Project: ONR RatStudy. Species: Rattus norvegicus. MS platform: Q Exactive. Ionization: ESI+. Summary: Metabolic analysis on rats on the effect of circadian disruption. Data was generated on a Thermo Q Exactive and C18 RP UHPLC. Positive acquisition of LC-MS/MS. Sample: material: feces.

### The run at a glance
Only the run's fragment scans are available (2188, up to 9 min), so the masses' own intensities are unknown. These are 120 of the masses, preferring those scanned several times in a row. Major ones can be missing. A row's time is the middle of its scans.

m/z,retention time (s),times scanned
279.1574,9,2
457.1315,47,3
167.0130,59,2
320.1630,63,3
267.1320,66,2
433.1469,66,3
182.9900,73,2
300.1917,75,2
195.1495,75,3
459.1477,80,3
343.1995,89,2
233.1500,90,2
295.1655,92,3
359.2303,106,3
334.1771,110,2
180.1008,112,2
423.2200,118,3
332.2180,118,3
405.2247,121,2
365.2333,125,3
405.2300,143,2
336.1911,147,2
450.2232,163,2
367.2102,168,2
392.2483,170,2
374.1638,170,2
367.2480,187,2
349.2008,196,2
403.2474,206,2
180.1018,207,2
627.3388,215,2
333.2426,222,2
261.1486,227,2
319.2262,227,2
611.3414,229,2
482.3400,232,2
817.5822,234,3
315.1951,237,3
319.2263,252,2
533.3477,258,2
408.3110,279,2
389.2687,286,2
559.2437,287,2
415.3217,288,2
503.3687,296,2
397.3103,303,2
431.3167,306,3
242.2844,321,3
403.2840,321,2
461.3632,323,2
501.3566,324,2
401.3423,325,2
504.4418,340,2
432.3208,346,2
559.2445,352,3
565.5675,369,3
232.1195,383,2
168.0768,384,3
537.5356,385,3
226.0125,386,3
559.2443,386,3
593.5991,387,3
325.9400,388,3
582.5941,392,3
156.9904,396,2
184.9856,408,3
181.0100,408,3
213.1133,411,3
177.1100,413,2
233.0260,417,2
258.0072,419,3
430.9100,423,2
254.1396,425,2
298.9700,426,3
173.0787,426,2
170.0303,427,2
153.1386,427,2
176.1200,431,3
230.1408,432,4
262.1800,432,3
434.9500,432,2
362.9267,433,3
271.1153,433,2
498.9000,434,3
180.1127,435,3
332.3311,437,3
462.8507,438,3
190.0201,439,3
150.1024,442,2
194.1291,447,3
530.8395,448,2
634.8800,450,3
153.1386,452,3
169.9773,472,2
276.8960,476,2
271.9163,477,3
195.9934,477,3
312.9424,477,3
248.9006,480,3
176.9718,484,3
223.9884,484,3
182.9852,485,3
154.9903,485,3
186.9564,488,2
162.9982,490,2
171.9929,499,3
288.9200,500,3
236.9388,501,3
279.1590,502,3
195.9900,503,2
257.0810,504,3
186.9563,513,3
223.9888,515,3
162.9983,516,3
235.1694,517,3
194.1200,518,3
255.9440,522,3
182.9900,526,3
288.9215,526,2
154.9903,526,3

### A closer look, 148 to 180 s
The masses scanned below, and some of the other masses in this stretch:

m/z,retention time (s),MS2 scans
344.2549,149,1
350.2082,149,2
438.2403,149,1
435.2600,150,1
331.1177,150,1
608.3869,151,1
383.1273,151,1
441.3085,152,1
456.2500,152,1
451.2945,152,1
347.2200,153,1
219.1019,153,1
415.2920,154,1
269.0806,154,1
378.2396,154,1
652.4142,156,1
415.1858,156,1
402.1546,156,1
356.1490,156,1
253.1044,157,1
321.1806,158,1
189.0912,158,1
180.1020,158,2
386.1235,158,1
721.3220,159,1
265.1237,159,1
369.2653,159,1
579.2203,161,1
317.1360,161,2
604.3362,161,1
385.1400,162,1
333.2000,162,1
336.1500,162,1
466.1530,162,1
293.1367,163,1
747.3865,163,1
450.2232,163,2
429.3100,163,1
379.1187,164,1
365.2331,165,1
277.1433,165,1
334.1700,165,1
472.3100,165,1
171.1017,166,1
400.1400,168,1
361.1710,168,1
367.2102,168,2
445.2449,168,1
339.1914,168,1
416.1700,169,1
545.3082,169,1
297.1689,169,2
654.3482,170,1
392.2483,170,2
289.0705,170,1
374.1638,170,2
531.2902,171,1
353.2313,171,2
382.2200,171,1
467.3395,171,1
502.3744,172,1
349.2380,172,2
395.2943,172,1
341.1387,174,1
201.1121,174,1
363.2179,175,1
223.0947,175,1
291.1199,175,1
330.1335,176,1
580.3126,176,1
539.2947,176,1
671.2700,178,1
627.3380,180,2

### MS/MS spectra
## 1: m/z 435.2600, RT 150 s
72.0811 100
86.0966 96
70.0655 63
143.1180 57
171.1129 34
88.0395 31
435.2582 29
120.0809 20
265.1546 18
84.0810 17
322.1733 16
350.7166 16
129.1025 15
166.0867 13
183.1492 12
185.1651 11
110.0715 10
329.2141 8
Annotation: Likely formula C22H34N4O5 ([M+H]+, ion C22H35N4O5+). Class: Polypeptides.
Assigned peaks:
- 435.2582 = C22H35N4O5+ (precursor)
- 265.1546 = C14H21N2O3+
- 185.1651 = C10H21N2O+
- 183.1492 = C10H19N2O+
- 171.1129 = C8H15N2O2+
- 166.0867 = C9H12NO2+
- 143.1180 = C7H15N2O+
- 129.1025 = C6H13N2O+
- 120.0809 = C8H10N+
- 110.0715 = C5H8N3+
- 88.0395 = C3H6NO2+
- 86.0966 = C5H12N+
- 84.0810 = C5H10N+
- 72.0811 = C4H10N+
- 70.0655 = C4H8N+

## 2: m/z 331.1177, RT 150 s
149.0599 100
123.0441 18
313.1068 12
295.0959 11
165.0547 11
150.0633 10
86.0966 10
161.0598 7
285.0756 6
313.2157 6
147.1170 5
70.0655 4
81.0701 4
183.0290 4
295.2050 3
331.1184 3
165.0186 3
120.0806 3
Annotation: Likely formula C18H18O6 ([M+H]+, ion C18H19O6+).
Structure candidates for C18H18O6 [M+H]+, most likely first:
- 3,4-bis[(3,4-dihydroxyphenyl)methyl]oxolan-2-one, O=C1OCC(Cc2ccc(O)c(O)c2)C1Cc1ccc(O)c(O)c1, p=0.13
- O=C1OCC(Cc2cc(O)cc(O)c2)C1Cc1cc(O)cc(O)c1 (in silico), p=0.06
- none of these, p=0.81
Assigned peaks:
- 331.1184 = C18H19O6+ (precursor)
- 313.1068 = C18H17O5+ (loss of H2O)
- 295.0959 = C18H15O4+ (loss of 2 H2O)
- 285.0756 = C16H13O5+ (loss of C2H6O)
- 165.0547 = C9H9O3+
- 161.0598 = C10H9O2+
- 149.0599 = C9H9O2+
- 147.1170 = C11H15+
- 123.0441 = C7H7O2+
- 81.0701 = C6H9+

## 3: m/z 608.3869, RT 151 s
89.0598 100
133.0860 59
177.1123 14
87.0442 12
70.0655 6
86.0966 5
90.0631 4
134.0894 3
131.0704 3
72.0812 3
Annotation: The ion is C26H58NO14+.
Assigned peaks:
- 177.1123 = C8H17O4+
- 133.0860 = C6H13O3+
- 89.0598 = C4H9O2+
- 87.0442 = C4H7O2+

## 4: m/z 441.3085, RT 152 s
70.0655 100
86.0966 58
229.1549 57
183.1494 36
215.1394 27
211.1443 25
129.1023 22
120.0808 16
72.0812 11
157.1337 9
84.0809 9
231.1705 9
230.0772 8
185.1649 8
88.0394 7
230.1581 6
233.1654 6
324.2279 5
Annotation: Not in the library, but it fragments like diprotin A (CCC(C)C(N)C(=O)N1CCCC1C(=O)NC(C(=O)O)C(C)CC) offset by +99.0684 = +C5H9NO. (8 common, 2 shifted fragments) Likely C22H40N4O5, observed as [M+H]+. The link is tentative.
Assigned peaks:
- 231.1705 = C11H23N2O3+
- 229.1549 = C11H21N2O3+
- 215.1394 = C10H19N2O3+
- 211.1443 = C11H19N2O2+
- 185.1649 = C10H21N2O+
- 183.1494 = C10H19N2O+
- 129.1023 = C6H13N2O+
- 86.0966 = C5H12N+
- 84.0809 = C5H10N+
- 72.0812 = C4H10N+
- 70.0655 = C4H8N+

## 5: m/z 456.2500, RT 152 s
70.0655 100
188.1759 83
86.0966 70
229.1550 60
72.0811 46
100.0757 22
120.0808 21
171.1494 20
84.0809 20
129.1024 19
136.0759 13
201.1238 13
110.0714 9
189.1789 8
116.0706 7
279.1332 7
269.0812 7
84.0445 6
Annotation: Tentative composition C25H34N3O5+.
Assigned peaks:
- 279.1332 = C14H19N2O4+
- 269.0812 = C16H13O4+
- 229.1550 = C11H21N2O3+
- 201.1238 = C9H17N2O3+
- 188.1759 = C9H22N3O+
- 171.1494 = C9H19N2O+
- 136.0759 = C8H10NO+
- 129.1024 = C6H13N2O+
- 120.0808 = C8H10N+
- 116.0706 = C5H10NO2+
- 110.0714 = C5H8N3+
- 100.0757 = C5H10NO+
- 86.0966 = C5H12N+
- 84.0809 = C5H10N+
- 84.0445 = C4H6NO+
- 72.0811 = C4H10N+
- 70.0655 = C4H8N+

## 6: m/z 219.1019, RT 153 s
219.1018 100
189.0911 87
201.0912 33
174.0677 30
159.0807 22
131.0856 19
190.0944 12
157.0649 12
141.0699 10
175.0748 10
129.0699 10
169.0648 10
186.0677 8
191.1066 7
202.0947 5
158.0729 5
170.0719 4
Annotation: The ion is C13H15O3+.
Assigned peaks:
- 219.1018 = C13H15O3+ (precursor)
- 201.0912 = C13H13O2+ (loss of H2O)
- 191.1066 = C12H15O2+ (loss of CO)
- 189.0911 = C12H13O2+ (loss of CH2O)
- 175.0748 = C11H11O2+ (loss of C2H4O)
- 174.0677 = C11H10O2+•
- 169.0648 = C12H9O+
- 159.0807 = C11H11O+ (loss of C2H4O2)
- 157.0649 = C11H9O+ (loss of C2H6O2)
- 141.0699 = C11H9+ (loss of C2H6O3)
- 131.0856 = C10H11+ (loss of C3H4O3)
- 129.0699 = C10H9+ (loss of C3H6O3)

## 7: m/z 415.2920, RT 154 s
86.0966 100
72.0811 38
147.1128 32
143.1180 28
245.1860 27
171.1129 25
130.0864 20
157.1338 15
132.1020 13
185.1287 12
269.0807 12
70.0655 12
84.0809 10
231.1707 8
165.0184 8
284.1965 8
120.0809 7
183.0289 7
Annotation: Likely formula C20H38N4O5 ([M+H]+, ion C20H39N4O5+).
Assigned peaks:
- 284.1965 = C14H26N3O3+
- 245.1860 = C12H25N2O3+
- 231.1707 = C11H23N2O3+
- 185.1287 = C9H17N2O2+
- 183.0289 = C8H7O5+
- 171.1129 = C8H15N2O2+
- 165.0184 = C8H5O4+
- 157.1338 = C8H17N2O+
- 147.1128 = C6H15N2O2+
- 143.1180 = C7H15N2O+
- 132.1020 = C6H14NO2+
- 130.0864 = C6H12NO2+
- 120.0809 = C8H10N+
- 86.0966 = C5H12N+
- 84.0809 = C5H10N+
- 72.0811 = C4H10N+
- 70.0655 = C4H8N+

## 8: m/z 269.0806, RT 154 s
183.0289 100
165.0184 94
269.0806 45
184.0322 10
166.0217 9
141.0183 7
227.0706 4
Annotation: Tentative composition C16H13O4+.

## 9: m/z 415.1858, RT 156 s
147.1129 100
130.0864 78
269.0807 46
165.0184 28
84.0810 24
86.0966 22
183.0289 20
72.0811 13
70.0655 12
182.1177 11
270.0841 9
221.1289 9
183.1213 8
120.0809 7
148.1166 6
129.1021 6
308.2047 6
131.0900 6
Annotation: Likely formula C22H26N2O6 ([M+H]+, ion C22H27N2O6+).
Assigned peaks:
- 269.0807 = C16H13O4+
- 221.1289 = C12H17N2O2+
- 183.0289 = C8H7O5+
- 182.1177 = C10H16NO2+
- 165.0184 = C8H5O4+
- 147.1129 = C6H15N2O2+
- 130.0864 = C6H12NO2+
- 129.1021 = C6H13N2O+
- 120.0809 = C8H10N+
- 86.0966 = C5H12N+
- 84.0810 = C5H10N+
- 72.0811 = C4H10N+
- 70.0655 = C4H8N+

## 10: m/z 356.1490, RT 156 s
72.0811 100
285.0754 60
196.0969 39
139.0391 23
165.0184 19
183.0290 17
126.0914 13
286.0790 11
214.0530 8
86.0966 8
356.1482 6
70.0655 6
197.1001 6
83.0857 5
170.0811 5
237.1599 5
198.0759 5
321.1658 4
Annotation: Likely formula C20H21NO5 ([M+H]+, ion C20H22NO5+).
Assigned peaks:
- 356.1482 = C20H22NO5+ (precursor)
- 285.0754 = C16H13O5+ (loss of C4H9N)
- 198.0759 = C9H12NO4+
- 196.0969 = C10H14NO3+
- 183.0290 = C8H7O5+
- 170.0811 = C8H12NO3+
- 165.0184 = C8H5O4+
- 139.0391 = C7H7O3+
- 126.0914 = C7H12NO+
- 86.0966 = C5H12N+
- 83.0857 = C6H11+
- 72.0811 = C4H10N+
- 70.0655 = C4H8N+

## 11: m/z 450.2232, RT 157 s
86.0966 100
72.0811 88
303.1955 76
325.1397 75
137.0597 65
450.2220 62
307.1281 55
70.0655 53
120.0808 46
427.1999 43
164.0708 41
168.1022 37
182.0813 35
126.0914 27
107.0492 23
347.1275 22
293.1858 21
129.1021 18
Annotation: Tentative composition C22H32N3O7+. This scan alone may not settle the call.
Assigned peaks:
- 450.2220 = C22H32N3O7+ (precursor)
- 325.1397 = C15H21N2O6+
- 307.1281 = C15H19N2O5+
- 303.1955 = C19H27O3+
- 293.1858 = C16H25N2O3+
- 182.0813 = C9H12NO3+
- 168.1022 = C9H14NO2+
- 164.0708 = C9H10NO2+
- 137.0597 = C8H9O2+
- 129.1021 = C6H13N2O+
- 126.0914 = C7H12NO+
- 120.0808 = C8H10N+
- 107.0492 = C7H7O+
- 86.0966 = C5H12N+
- 72.0811 = C4H10N+
- 70.0655 = C4H8N+

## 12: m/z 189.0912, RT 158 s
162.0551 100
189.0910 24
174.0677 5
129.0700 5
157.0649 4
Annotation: The ion is C12H13O2+. Some main peaks are unassigned, so the spectrum may be mixed.

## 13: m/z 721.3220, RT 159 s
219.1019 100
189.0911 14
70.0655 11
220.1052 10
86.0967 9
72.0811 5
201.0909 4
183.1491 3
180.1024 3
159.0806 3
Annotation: Small ions: 86.0967 C5H12N+, 70.0655 C4H8N+.

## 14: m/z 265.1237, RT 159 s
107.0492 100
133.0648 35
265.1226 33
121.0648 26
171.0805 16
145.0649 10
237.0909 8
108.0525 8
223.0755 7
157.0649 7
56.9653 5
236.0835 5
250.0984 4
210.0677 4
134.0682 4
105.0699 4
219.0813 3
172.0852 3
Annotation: The ion is C18H17O2+.
Structure candidates, most likely first:
- 5,6,11,12-tetrahydrochrysene-2,8-diol, Oc1ccc2c(c1)CCC1=C2CCc2cc(O)ccc21 as [M+H]+, p=0.06
- 3'-methyl-2,2'-spirobi[1,3-dihydroindene]-1',5,5'-triol, CC1c2cc(O)ccc2C(O)C12Cc1ccc(O)cc1C2 as [M+H-H2O]+, p=0.04
- none of these, p=0.90
Assigned peaks:
- 265.1226 = C18H17O2+ (precursor)
- 237.0909 = C16H13O2+ (loss of C2H4)
- 223.0755 = C15H11O2+ (loss of C3H6)
- 171.0805 = C12H11O+ (loss of C6H6O)
- 157.0649 = C11H9O+
- 145.0649 = C10H9O+
- 133.0648 = C9H9O+
- 121.0648 = C8H9O+
- 107.0492 = C7H7O+

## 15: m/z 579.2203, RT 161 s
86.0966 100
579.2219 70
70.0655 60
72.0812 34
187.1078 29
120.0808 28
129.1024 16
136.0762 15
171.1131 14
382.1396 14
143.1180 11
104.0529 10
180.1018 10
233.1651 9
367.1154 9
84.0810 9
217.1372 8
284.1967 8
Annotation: Small ions: 136.0762 C8H10NO+, 120.0808 C8H10N+, 86.0966 C5H12N+, 84.0810 C5H10N+, 72.0812 C4H10N+, 70.0655 C4H8N+. Possible markers: 120.0808 (phenylalanine immonium), 86.0966 (leucine or isoleucine immonium), 70.0655 (proline immonium).

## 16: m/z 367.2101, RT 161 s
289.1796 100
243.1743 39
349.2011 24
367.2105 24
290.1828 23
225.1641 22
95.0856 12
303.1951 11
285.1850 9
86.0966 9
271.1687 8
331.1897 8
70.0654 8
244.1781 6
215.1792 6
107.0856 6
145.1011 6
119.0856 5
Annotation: Likely formula C20H30O6 ([M+H]+, ion C20H31O6+).
Assigned peaks:
- 367.2105 = C20H31O6+ (precursor)
- 349.2011 = C20H29O5+ (loss of H2O)
- 331.1897 = C20H27O4+ (loss of 2 H2O)
- 303.1951 = C19H27O3+ (loss of CH2O2 + H2O)
- 289.1796 = C18H25O3+ (loss of C2H6O3)
- 285.1850 = C19H25O2+
- 271.1687 = C18H23O2+
- 243.1743 = C17H23O+
- 225.1641 = C17H21+
- 215.1792 = C16H23+
- 145.1011 = C11H13+
- 119.0856 = C9H11+
- 107.0856 = C8H11+
- 95.0856 = C7H11+

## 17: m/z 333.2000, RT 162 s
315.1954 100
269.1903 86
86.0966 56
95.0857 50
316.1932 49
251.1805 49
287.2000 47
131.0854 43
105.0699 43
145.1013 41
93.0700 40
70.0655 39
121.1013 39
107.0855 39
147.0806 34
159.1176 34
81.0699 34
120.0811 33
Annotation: Small ions: 159.1176 C12H15+, 145.1013 C11H13+, 131.0854 C10H11+, 121.1013 C9H13+, 120.0811 C8H10N+, 107.0855 C8H11+, 105.0699 C8H9+, 95.0857 C7H11+, 93.0700 C7H9+, 86.0966 C5H12N+, 81.0699 C6H9+, 70.0655 C4H8N+. Possible markers: 120.0811 (phenylalanine immonium), 86.0966 (leucine or isoleucine immonium), 70.0655 (proline immonium).

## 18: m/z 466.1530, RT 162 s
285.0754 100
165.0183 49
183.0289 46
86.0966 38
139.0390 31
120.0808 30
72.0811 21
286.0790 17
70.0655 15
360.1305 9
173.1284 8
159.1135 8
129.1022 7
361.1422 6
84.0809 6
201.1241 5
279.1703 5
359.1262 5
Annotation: Small ions: 120.0808 C8H10N+, 86.0966 C5H12N+, 84.0809 C5H10N+, 72.0811 C4H10N+, 70.0655 C4H8N+. Possible markers: 120.0808 (phenylalanine immonium), 86.0966 (leucine or isoleucine immonium), 70.0655 (proline immonium).

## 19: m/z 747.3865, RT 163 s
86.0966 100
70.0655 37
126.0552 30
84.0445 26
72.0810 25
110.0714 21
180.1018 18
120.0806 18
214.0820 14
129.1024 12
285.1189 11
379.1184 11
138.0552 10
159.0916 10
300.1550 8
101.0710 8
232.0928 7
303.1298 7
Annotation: Small ions: 159.0916 C10H11N2+, 138.0552 C7H8NO2+, 126.0552 C6H8NO2+, 120.0806 C8H10N+, 101.0710 C4H9N2O+, 86.0966 C5H12N+, 84.0445 C4H6NO+, 72.0810 C4H10N+, 70.0655 C4H8N+. Possible markers: 120.0806 (phenylalanine immonium), 86.0966 (leucine or isoleucine immonium), 84.0445 (glutamate or glutamine fragment).

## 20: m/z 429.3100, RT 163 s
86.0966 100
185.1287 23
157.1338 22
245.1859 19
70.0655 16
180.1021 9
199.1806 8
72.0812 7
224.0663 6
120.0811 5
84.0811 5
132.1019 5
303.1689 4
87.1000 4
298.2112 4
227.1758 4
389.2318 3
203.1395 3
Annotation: Likely formula C21H40N4O5 ([M+H]+, ion C21H41N4O5+). Class: Polypeptides.
Assigned peaks:
- 245.1859 = C12H25N2O3+
- 224.0663 = C9H10N3O4+
- 199.1806 = C11H23N2O+
- 185.1287 = C9H17N2O2+
- 180.1021 = C10H14NO2+
- 157.1338 = C8H17N2O+
- 132.1019 = C6H14NO2+
- 120.0811 = C8H10N+
- 86.0966 = C5H12N+
- 84.0811 = C5H10N+
- 72.0812 = C4H10N+
- 70.0655 = C4H8N+

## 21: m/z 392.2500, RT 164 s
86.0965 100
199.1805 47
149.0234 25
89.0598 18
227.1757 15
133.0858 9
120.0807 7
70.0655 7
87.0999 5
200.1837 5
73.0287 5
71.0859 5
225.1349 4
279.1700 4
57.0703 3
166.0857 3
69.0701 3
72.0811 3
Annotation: Small ions: 120.0807 C8H10N+, 89.0598 C4H9O2+, 86.0965 C5H12N+, 70.0655 C4H8N+. Possible markers: 89.0598 (polyethylene glycol unit), 86.0965 (leucine or isoleucine immonium).

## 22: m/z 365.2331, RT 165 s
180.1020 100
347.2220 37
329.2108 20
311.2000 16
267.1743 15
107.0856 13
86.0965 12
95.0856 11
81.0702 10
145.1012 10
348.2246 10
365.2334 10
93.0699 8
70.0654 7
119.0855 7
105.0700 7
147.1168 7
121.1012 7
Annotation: Neutral losses: H2O to 347.2220, 2 H2O to 329.2108. Small ions: 147.1168 C11H15+, 145.1012 C11H13+, 121.1012 C9H13+, 119.0855 C9H11+, 107.0856 C8H11+, 105.0700 C8H9+, 95.0856 C7H11+, 93.0699 C7H9+, 86.0965 C5H12N+, 81.0702 C6H9+, 70.0654 C4H8N+.

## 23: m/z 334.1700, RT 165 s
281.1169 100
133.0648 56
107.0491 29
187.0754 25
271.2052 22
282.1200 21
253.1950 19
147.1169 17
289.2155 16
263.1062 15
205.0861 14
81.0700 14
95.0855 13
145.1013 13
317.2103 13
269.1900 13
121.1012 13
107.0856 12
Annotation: Tentative composition C15H28NO5S+. This spectrum alone may not be enough to confirm it.
Assigned peaks:
- 205.0861 = C12H13O3+
- 187.0754 = C12H11O2+
- 147.1169 = C11H15+
- 145.1013 = C11H13+
- 133.0648 = C9H9O+
- 121.1012 = C9H13+
- 107.0856 = C8H11+
- 107.0491 = C7H7O+
- 95.0855 = C7H11+
- 81.0700 = C6H9+

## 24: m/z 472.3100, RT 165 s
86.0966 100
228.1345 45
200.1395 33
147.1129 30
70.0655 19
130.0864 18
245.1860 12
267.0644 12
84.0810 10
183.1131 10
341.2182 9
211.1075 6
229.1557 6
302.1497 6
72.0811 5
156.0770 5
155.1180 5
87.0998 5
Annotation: Likely formula C22H41N5O6 ([M+H]+, ion C22H42N5O6+).
Assigned peaks:
- 341.2182 = C16H29N4O4+
- 245.1860 = C12H25N2O3+
- 229.1557 = C11H21N2O3+
- 228.1345 = C10H18N3O3+
- 211.1075 = C10H15N2O3+
- 200.1395 = C9H18N3O2+
- 183.1131 = C9H15N2O2+
- 156.0770 = C6H10N3O2+
- 155.1180 = C8H15N2O+
- 147.1129 = C6H15N2O2+
- 130.0864 = C6H12NO2+
- 86.0966 = C5H12N+
- 84.0810 = C5H10N+
- 72.0811 = C4H10N+
- 70.0655 = C4H8N+

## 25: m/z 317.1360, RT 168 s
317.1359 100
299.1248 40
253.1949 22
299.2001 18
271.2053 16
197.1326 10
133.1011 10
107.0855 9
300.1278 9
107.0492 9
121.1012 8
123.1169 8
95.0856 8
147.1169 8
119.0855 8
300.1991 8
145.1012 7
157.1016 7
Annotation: Neutral losses: H2O to 299.1248. Small ions: 157.1016 C12H13+, 147.1169 C11H15+, 145.1012 C11H13+, 133.1011 C10H13+, 123.1169 C9H15+, 121.1012 C9H13+, 119.0855 C9H11+, 107.0855 C8H11+, 95.0856 C7H11+.

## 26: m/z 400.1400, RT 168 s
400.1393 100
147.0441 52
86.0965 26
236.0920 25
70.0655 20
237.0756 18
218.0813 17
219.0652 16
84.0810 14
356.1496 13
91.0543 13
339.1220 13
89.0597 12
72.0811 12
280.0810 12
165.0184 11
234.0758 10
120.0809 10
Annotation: Tentative composition C21H22NO7+.
Assigned peaks:
- 400.1393 = C21H22NO7+ (precursor)
- 356.1496 = C20H22NO5+ (loss of CO2)
- 339.1220 = C20H19O5+ (loss of CH3NO2)
- 280.0810 = C13H14NO6+
- 237.0756 = C12H13O5+
- 236.0920 = C12H14NO4+
- 234.0758 = C12H12NO4+
- 219.0652 = C12H11O4+
- 218.0813 = C12H12NO3+
- 165.0184 = C8H5O4+
- 147.0441 = C9H7O2+
- 120.0809 = C8H10N+
- 91.0543 = C7H7+
- 89.0597 = C4H9O2+
- 86.0965 = C5H12N+
- 84.0810 = C5H10N+
- 72.0811 = C4H10N+
- 70.0655 = C4H8N+

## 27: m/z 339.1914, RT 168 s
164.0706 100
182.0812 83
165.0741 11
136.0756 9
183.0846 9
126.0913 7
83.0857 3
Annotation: Tentative composition C20H28NaO3+. Another ion of the same compound would help confirm this. Some main peaks are unassigned, so the spectrum may be mixed.

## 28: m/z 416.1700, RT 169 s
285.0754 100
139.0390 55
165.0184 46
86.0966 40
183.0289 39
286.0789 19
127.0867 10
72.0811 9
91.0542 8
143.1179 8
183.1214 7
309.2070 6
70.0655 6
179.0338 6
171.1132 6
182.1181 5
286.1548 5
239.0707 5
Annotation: Tentative composition C22H26NO7+.
Assigned peaks:
- 285.0754 = C16H13O5+
- 239.0707 = C15H11O3+
- 183.0289 = C8H7O5+
- 182.1181 = C10H16NO2+
- 179.0338 = C9H7O4+
- 165.0184 = C8H5O4+
- 139.0390 = C7H7O3+
- 91.0542 = C7H7+
- 86.0966 = C5H12N+
- 72.0811 = C4H10N+
- 70.0655 = C4H8N+

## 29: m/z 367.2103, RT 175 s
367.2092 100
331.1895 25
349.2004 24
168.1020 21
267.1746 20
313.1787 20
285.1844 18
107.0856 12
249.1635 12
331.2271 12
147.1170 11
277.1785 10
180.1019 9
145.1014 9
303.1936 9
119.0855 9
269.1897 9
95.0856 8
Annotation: Neutral losses: H2O to 349.2004, 2 H2O to 331.1895, 3 H2O to 313.1787, CH2O2 + H2O to 303.1936. Small ions: 147.1170 C11H15+, 145.1014 C11H13+, 119.0855 C9H11+, 107.0856 C8H11+, 95.0856 C7H11+.

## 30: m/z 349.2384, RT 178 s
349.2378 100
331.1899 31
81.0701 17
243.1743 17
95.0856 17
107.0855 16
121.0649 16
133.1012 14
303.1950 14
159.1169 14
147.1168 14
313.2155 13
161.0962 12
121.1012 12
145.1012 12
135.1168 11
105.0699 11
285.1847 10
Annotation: The ion is C21H33O4+. Class: Steroids and steroid derivatives.
Assigned peaks:
- 349.2378 = C21H33O4+ (precursor)
- 313.2155 = C21H29O2+ (loss of 2 H2O)
- 303.1950 = C19H27O3+ (loss of C2H6O)
- 285.1847 = C19H25O2+
- 243.1743 = C17H23O+
- 161.0962 = C11H13O+
- 159.1169 = C12H15+
- 147.1168 = C11H15+
- 145.1012 = C11H13+
- 135.1168 = C10H15+
- 133.1012 = C10H13+
- 121.1012 = C9H13+
- 121.0649 = C8H9O+
- 107.0855 = C8H11+
- 105.0699 = C8H9+
- 95.0856 = C7H11+
- 81.0701 = C6H9+

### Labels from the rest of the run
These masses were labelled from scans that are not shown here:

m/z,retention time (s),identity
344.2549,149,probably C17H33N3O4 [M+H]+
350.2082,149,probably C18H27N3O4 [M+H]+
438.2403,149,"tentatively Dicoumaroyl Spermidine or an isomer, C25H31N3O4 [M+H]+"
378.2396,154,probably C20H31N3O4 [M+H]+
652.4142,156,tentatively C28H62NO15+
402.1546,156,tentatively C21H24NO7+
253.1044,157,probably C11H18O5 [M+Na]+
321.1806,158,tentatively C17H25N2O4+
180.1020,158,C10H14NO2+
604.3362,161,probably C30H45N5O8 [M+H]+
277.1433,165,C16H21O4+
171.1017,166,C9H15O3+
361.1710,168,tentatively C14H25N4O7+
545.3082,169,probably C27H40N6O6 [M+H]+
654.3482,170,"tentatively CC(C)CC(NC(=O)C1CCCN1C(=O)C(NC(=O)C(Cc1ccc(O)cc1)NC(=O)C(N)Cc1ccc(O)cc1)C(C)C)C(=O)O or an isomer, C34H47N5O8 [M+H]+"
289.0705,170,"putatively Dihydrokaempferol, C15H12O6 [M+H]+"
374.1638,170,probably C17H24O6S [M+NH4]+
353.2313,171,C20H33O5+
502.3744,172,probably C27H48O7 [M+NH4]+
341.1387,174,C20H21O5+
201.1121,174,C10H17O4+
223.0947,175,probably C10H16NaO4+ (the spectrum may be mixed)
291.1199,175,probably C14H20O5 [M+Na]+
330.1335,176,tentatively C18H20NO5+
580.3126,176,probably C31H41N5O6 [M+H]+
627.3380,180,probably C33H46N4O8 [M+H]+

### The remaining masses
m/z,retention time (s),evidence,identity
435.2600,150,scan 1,probably C22H34N4O5 [M+H]+
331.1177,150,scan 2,probably C18H18O6 [M+H]+
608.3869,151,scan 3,C26H58NO14+
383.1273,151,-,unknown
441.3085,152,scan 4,probably C22H40N4O5 [M+H]+
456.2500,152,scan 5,tentatively C25H34N3O5+
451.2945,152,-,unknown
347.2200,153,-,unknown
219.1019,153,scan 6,C13H15O3+
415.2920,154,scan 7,probably C20H38N4O5 [M+H]+
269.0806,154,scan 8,tentatively C16H13O4+
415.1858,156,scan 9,probably C22H26N2O6 [M+H]+
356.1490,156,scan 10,probably C20H21NO5 [M+H]+
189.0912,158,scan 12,probably C12H13O2+ (the spectrum may be mixed)
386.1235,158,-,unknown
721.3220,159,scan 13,unknown
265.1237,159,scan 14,C18H17O2+
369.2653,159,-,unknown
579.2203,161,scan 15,unknown
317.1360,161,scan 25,unknown
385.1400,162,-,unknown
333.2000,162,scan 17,unknown
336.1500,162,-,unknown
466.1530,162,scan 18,unknown
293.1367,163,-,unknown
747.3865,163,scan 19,unknown
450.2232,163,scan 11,tentatively C22H32N3O7+
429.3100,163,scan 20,probably C21H40N4O5 [M+H]+
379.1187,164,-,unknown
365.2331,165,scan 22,unknown
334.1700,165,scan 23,tentatively C15H28NO5S+
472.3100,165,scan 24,probably C22H41N5O6 [M+H]+
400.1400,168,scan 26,tentatively C21H22NO7+
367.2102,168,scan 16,probably C20H30O6 [M+H]+
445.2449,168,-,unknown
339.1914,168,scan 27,tentatively C20H28NaO3+ (the spectrum may be mixed)
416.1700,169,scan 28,tentatively C22H26NO7+
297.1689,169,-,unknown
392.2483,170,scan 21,unknown
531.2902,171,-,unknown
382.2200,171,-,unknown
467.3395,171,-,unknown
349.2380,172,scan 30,C21H33O4+
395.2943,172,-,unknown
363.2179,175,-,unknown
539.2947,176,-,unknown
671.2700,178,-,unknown